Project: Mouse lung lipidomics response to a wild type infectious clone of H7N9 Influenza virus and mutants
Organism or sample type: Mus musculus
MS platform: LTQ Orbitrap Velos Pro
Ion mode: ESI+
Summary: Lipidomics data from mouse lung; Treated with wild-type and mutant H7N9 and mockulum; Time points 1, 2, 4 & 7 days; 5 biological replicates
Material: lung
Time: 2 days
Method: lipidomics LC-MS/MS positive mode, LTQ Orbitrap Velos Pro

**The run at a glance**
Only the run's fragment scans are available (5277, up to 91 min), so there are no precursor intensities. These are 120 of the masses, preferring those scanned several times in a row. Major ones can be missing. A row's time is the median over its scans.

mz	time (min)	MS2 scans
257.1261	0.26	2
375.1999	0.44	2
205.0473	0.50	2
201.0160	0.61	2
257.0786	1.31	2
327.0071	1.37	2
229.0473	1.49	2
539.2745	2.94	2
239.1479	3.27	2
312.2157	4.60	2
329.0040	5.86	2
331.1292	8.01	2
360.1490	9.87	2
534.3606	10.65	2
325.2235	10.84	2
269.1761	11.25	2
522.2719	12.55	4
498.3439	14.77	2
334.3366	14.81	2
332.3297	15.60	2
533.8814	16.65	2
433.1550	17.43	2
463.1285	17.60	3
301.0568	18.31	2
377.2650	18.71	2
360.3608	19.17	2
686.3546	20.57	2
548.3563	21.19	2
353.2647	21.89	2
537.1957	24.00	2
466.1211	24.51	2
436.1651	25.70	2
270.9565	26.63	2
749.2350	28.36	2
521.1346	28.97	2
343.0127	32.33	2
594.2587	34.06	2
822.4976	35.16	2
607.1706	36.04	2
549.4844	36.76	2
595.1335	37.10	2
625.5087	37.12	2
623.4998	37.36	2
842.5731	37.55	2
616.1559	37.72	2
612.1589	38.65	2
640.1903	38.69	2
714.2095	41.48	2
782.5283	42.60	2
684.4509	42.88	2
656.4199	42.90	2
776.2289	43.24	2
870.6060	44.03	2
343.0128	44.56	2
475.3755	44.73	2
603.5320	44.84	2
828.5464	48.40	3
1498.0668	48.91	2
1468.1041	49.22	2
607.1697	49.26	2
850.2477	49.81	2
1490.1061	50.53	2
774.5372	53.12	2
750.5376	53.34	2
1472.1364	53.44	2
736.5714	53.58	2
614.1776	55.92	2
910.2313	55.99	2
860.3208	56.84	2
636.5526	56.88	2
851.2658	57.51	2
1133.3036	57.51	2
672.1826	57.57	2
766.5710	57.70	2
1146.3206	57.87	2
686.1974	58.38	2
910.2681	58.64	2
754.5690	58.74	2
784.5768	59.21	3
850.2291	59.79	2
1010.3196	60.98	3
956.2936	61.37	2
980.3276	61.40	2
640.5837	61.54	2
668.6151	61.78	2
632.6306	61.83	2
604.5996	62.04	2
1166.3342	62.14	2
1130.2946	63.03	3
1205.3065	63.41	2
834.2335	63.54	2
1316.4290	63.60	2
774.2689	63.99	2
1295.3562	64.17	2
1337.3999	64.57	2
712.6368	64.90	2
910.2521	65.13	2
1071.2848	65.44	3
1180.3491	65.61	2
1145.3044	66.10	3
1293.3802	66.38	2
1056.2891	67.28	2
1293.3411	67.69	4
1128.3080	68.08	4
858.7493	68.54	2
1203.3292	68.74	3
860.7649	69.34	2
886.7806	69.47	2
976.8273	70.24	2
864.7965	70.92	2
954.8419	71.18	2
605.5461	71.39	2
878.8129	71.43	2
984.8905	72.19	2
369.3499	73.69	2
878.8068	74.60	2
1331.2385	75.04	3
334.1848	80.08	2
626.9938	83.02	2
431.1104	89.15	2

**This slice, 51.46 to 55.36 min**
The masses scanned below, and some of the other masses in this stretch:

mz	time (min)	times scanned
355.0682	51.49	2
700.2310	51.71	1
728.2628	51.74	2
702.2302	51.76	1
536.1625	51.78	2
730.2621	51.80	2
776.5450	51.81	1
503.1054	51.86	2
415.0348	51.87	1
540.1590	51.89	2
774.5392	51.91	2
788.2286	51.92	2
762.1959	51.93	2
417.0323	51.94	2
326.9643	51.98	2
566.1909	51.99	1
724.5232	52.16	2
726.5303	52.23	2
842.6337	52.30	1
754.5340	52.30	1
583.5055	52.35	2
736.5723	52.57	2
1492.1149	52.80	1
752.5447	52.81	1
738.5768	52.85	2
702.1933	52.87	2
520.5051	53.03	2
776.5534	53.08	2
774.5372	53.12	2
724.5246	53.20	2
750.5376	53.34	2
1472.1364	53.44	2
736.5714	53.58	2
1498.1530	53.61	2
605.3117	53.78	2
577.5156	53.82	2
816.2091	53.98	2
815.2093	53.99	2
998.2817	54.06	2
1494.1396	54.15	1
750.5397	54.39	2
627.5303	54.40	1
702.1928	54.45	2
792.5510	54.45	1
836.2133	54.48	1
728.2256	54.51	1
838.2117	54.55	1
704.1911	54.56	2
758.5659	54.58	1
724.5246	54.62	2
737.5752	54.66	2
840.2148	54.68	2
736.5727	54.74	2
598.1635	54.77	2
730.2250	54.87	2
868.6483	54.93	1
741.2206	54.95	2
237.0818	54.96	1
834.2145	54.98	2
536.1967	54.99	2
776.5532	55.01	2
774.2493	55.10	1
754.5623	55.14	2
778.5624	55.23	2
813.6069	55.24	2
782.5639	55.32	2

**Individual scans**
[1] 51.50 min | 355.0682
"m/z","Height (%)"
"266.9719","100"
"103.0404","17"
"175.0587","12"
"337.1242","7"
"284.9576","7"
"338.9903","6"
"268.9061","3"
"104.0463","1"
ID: Reads as siloxane background ion. A better scan would help confirm this.

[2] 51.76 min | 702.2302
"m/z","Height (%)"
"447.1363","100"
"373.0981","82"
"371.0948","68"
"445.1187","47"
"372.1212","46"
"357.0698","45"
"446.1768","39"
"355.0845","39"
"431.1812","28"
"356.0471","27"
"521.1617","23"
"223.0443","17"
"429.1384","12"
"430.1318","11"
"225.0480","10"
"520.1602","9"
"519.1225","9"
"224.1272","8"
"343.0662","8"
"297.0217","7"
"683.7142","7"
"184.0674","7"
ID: Ranked ion formulas (unconfirmed): C41H36NO10+ 0.40.

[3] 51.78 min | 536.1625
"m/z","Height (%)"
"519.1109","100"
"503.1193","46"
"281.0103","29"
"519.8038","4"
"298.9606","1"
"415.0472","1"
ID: Reads as siloxane background ion. A better scan would help confirm this.

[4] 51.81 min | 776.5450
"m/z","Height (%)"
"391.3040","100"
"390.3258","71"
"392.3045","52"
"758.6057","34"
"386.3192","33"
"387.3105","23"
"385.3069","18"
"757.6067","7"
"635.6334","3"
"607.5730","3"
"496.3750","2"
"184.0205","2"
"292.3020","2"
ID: Best ion formula, uncertain: C45H77NO7P+. What was isolated is the M+2 isotope of that ion.

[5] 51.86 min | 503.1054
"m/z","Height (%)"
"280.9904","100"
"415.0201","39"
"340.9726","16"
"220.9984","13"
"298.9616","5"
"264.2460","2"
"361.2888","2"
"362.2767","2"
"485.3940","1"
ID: Reads as siloxane background ion. A better scan would help confirm this.

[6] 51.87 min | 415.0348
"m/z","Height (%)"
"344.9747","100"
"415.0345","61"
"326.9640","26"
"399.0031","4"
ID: Reads as inorganic or metal-containing ion.

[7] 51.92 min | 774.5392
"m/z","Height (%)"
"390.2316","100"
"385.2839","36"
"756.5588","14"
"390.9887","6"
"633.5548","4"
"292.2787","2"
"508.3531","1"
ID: Ion formula C45H77NO7P+; adduct and structure open. A better scan would help confirm this.
Peak assignments: 385.2839 = C22H42O3P+

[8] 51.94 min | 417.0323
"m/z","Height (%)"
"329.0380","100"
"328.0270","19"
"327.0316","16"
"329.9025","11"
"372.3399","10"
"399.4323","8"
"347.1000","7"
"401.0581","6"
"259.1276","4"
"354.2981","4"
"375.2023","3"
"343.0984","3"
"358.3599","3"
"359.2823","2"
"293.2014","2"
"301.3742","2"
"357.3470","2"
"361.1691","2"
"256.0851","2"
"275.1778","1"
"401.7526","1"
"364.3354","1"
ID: Reads as inorganic or metal-containing ion. A better scan would help confirm this.

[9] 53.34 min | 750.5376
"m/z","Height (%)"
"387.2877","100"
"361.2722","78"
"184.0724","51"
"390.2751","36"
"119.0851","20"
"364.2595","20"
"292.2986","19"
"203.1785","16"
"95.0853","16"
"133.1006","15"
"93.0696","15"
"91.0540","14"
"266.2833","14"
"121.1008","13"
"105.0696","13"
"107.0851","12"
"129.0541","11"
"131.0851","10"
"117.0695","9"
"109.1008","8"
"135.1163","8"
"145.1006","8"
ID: Ion formula C43H77NO7P+; adduct and structure open.
Peak assignments: 390.2751 = C20H41NO4P+; 387.2877 = C25H39O3+; 364.2595 = C18H39NO4P+; 361.2722 = C23H37O3+; 292.2986 = C20H38N+; 266.2833 = C18H36N+; 203.1785 = C15H23+; 184.0724 = C5H15NO4P+; 145.1006 = C11H13+; 135.1163 = C10H15+; 133.1006 = C10H13+; 131.0851 = C10H11+; 129.0541 = C6H9O3+; 121.1008 = C9H13+; 119.0851 = C9H11+; 117.0695 = C9H9+; 109.1008 = C8H13+; 107.0851 = C8H11+; 105.0696 = C8H9+; 95.0853 = C7H11+; 93.0696 = C7H9+; 91.0540 = C7H7+

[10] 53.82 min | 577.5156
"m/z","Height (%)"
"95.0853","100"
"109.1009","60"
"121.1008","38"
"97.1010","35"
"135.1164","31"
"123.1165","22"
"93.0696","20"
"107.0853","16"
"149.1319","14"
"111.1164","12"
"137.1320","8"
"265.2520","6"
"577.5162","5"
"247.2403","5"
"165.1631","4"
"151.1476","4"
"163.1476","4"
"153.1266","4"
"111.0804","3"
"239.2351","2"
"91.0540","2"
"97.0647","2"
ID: Ion formula C37H69O4+; adduct and structure open.
Peak assignments: 577.5162 = C37H69O4+ (precursor); 265.2520 = C18H33O+; 247.2403 = C18H31+; 165.1631 = C12H21+; 163.1476 = C12H19+; 151.1476 = C11H19+; 149.1319 = C11H17+; 137.1320 = C10H17+; 135.1164 = C10H15+; 123.1165 = C9H15+; 121.1008 = C9H13+; 111.1164 = C8H15+; 109.1009 = C8H13+; 107.0853 = C8H11+; 97.1010 = C7H13+; 95.0853 = C7H11+; 93.0696 = C7H9+

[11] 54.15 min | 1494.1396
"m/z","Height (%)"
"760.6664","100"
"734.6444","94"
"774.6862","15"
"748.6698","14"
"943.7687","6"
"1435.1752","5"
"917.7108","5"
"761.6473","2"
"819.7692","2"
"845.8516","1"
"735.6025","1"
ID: Best ion formula, uncertain: C80H164N2NaO16P2+. Another ion of the same compound would help confirm this. Some main peaks are unassigned, so the spectrum may be mixed.

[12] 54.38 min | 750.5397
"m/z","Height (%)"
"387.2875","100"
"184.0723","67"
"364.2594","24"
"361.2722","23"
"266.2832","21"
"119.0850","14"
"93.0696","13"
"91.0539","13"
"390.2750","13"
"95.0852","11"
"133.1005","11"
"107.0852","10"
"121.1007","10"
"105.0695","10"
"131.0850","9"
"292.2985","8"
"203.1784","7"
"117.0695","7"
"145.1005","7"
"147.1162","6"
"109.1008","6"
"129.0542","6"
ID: Ion formula C43H77NO7P+; adduct and structure open.
Peak assignments: 390.2750 = C20H41NO4P+; 387.2875 = C25H39O3+; 364.2594 = C18H39NO4P+; 361.2722 = C23H37O3+; 292.2985 = C20H38N+; 266.2832 = C18H36N+; 203.1784 = C15H23+; 184.0723 = C5H15NO4P+; 147.1162 = C11H15+; 145.1005 = C11H13+; 133.1005 = C10H13+; 131.0850 = C10H11+; 129.0542 = C6H9O3+; 121.1007 = C9H13+; 119.0850 = C9H11+; 117.0695 = C9H9+; 109.1008 = C8H13+; 107.0852 = C8H11+; 105.0695 = C8H9+; 95.0852 = C7H11+; 93.0696 = C7H9+; 91.0539 = C7H7+

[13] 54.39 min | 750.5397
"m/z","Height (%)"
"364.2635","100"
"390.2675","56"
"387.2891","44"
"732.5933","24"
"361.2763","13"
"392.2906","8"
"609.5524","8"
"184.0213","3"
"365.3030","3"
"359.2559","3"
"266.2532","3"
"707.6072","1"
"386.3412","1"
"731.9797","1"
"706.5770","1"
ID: Best ion formula, uncertain: C43H77NO7P+.
Peak assignments: 392.2906 = C20H43NO4P+; 387.2891 = C25H39O3+; 364.2635 = C25H34NO+; 361.2763 = C26H35N+•

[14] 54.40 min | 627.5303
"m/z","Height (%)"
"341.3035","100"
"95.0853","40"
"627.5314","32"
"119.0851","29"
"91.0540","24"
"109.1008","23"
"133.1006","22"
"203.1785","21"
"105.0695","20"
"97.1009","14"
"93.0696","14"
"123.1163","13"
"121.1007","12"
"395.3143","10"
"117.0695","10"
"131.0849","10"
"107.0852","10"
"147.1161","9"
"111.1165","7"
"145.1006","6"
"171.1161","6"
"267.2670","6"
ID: Ion C41H71O4+, likely [M+H-H2O]+ of C41H72O5; structure open.
Peak assignments: 627.5314 = C41H71O4+ (precursor); 395.3143 = C24H43O4+; 341.3035 = C21H41O3+; 267.2670 = C18H35O+; 203.1785 = C15H23+; 171.1161 = C13H15+; 147.1161 = C11H15+; 145.1006 = C11H13+; 133.1006 = C10H13+; 131.0849 = C10H11+; 123.1163 = C9H15+; 121.1007 = C9H13+; 119.0851 = C9H11+; 117.0695 = C9H9+; 111.1165 = C8H15+; 109.1008 = C8H13+; 107.0852 = C8H11+; 105.0695 = C8H9+; 97.1009 = C7H13+; 95.0853 = C7H11+; 93.0696 = C7H9+; 91.0540 = C7H7+

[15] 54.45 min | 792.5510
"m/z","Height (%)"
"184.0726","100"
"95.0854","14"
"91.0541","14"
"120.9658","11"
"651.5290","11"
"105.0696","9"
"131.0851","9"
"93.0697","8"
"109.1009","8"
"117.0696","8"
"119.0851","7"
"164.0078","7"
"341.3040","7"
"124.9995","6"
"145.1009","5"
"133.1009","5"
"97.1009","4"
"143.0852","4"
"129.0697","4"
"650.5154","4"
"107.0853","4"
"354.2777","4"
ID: Best ion formula, uncertain: C45H79NO8P+. Class: Glycerophospholipids.
Peak assignments: 341.3040 = C21H41O3+; 184.0726 = C5H15NO4P+; 145.1009 = C11H13+; 133.1009 = C10H13+; 131.0851 = C10H11+; 124.9995 = C2H6O4P+; 119.0851 = C9H11+; 117.0696 = C9H9+; 109.1009 = C8H13+; 105.0696 = C8H9+; 97.1009 = C7H13+; 95.0854 = C7H11+; 93.0697 = C7H9+; 91.0541 = C7H7+

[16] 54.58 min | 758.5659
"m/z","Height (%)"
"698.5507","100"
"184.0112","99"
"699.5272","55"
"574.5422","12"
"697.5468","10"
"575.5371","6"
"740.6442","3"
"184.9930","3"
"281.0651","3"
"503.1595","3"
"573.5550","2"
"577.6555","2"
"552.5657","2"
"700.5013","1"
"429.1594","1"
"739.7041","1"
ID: Best ion formula, uncertain: C42H81NO8P+. A better scan would help confirm this.

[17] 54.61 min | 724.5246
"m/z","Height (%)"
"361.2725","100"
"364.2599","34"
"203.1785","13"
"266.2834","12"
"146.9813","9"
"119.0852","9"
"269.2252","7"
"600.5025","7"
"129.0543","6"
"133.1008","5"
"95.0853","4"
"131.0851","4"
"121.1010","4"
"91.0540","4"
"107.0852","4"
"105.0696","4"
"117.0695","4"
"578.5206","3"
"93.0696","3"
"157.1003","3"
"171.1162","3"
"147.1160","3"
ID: Ion formula C41H75NO7P+; adduct and structure open.
Peak assignments: 364.2599 = C18H39NO4P+; 361.2725 = C23H37O3+; 269.2252 = C20H29+; 266.2834 = C18H36N+; 203.1785 = C15H23+; 133.1008 = C10H13+; 131.0851 = C10H11+; 129.0543 = C6H9O3+; 121.1010 = C9H13+; 119.0852 = C9H11+; 95.0853 = C7H11+; 91.0540 = C7H7+

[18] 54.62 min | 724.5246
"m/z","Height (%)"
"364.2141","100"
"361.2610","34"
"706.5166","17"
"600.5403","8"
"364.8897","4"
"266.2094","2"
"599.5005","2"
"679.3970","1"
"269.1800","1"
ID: Ion formula C41H75NO7P+; adduct and structure open. Class: Glycerophospholipids. A better scan would help confirm this.
Peak assignments: 706.5166 = C41H73NO6P+ loss of H2O; 364.2141 = C21H33O3P+•; 361.2610 = C22H35NO3+•

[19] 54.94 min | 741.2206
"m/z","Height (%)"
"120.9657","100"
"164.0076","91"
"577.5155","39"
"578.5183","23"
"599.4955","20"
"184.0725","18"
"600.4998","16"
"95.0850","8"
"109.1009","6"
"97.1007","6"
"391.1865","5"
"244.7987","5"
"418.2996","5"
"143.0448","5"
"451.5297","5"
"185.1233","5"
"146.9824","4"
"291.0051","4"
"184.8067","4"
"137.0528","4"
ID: Low-mass fragments fit 109.1009 C8H13+, 97.1007 C7H13+, 95.0850 C7H11+.

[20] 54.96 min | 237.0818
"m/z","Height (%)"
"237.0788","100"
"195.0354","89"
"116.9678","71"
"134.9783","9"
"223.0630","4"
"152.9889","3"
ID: Reads as inorganic or metal-containing ion.

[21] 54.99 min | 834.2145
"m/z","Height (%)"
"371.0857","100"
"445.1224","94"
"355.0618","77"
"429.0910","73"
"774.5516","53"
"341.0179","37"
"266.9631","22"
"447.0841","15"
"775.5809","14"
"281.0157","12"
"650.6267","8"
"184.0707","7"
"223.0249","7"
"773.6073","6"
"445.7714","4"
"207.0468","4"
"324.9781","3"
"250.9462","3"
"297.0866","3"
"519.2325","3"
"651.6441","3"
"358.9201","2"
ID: Reads as siloxane background ion. A better scan would help confirm this.

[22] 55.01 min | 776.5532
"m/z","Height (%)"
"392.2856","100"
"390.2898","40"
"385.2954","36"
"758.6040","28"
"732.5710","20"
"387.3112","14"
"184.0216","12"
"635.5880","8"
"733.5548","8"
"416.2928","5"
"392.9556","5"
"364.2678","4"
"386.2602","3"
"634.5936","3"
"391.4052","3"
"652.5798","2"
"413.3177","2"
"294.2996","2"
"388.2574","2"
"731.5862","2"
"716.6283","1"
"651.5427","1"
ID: Ion formula C45H79NO7P+; adduct and structure open. A better scan would help confirm this.

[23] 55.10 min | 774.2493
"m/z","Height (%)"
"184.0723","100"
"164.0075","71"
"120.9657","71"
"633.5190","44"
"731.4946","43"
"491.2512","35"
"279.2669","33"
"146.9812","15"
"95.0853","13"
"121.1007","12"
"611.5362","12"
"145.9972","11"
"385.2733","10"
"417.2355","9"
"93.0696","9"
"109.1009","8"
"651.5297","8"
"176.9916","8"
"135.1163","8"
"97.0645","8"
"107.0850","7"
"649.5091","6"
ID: Low-mass fragments fit 135.1163 C10H15+, 121.1007 C9H13+, 109.1009 C8H13+, 107.0850 C8H11+, 97.0645 C6H9O+, 95.0853 C7H11+, 93.0696 C7H9+.

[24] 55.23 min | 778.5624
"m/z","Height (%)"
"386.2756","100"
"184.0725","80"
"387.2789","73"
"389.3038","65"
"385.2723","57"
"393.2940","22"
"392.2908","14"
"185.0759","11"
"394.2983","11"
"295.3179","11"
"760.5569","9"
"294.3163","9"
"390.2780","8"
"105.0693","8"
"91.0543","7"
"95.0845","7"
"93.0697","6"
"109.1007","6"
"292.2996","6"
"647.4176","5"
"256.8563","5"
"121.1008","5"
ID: Low-mass fragments fit 109.1007 C8H13+, 105.0693 C8H9+, 95.0845 C7H11+, 93.0697 C7H9+, 91.0543 C7H7+.

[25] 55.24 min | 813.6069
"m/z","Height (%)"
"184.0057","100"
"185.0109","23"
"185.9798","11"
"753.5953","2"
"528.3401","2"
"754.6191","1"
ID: A weak lead: PE 40:4, C45H82NO8P, [M+NH4]+.
Peak assignments: 185.9798 = C2H5NO7P+

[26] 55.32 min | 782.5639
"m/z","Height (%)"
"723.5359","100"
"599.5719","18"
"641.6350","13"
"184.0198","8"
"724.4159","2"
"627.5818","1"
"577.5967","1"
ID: Ion formula C42H82NNaO8P+; adduct and structure open. A better scan would help confirm this.

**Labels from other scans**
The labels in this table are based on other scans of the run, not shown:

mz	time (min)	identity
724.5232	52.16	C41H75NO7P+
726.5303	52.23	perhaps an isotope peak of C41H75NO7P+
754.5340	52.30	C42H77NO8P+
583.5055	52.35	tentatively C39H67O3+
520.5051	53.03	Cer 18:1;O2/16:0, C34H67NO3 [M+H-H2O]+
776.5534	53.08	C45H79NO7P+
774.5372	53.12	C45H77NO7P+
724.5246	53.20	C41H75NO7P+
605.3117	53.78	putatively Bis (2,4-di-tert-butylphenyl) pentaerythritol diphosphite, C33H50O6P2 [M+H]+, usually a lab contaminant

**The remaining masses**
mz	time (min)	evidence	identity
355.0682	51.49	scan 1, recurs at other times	probably a siloxane background ion (perhaps background, or a peak's tail)
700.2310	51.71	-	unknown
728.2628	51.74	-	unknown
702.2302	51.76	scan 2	unknown
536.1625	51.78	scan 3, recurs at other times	probably a siloxane background ion (perhaps background, or a peak's tail)
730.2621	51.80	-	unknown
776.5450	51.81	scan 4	perhaps an isotope peak of C45H77NO7P+
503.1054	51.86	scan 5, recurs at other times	probably a siloxane background ion (perhaps background, or a peak's tail)
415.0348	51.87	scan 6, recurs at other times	probably an inorganic or metal-containing ion (perhaps background, or a peak's tail)
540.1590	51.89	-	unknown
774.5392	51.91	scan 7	probably C45H77NO7P+
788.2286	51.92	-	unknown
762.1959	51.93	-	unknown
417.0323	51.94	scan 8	probably an inorganic or metal-containing ion
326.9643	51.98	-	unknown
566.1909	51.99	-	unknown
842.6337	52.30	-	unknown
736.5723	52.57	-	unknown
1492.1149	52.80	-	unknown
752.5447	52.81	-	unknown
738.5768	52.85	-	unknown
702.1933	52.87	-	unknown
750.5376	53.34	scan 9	C43H77NO7P+
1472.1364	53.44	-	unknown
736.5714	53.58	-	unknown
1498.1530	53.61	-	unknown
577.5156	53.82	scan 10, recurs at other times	C37H69O4+ (perhaps background, or a peak's tail)
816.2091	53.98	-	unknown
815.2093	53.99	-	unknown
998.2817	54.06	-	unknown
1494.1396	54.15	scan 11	tentatively C80H164N2NaO16P2+ (the spectrum may be mixed)
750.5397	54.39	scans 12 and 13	C43H77NO7P+
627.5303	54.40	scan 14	probably C41H72O5 [M+H-H2O]+
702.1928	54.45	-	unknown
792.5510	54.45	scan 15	tentatively C45H79NO8P+
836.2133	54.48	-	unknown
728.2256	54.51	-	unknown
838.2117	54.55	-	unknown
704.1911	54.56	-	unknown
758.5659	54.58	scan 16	tentatively C42H81NO8P+
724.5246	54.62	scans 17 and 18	C41H75NO7P+
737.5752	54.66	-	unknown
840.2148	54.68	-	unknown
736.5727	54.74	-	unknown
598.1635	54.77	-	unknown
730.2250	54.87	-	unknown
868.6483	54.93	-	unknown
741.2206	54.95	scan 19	unknown
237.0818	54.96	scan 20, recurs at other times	probably an inorganic or metal-containing ion (perhaps background, or a peak's tail)
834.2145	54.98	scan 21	probably a siloxane background ion
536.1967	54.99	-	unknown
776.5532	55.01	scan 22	probably C45H79NO7P+
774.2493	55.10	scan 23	unknown
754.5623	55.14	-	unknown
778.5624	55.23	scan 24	unknown
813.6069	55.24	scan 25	tentatively PE 40:4, C45H82NO8P [M+NH4]+
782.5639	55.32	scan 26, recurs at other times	probably C42H82NNaO8P+ (perhaps background, or a peak's tail)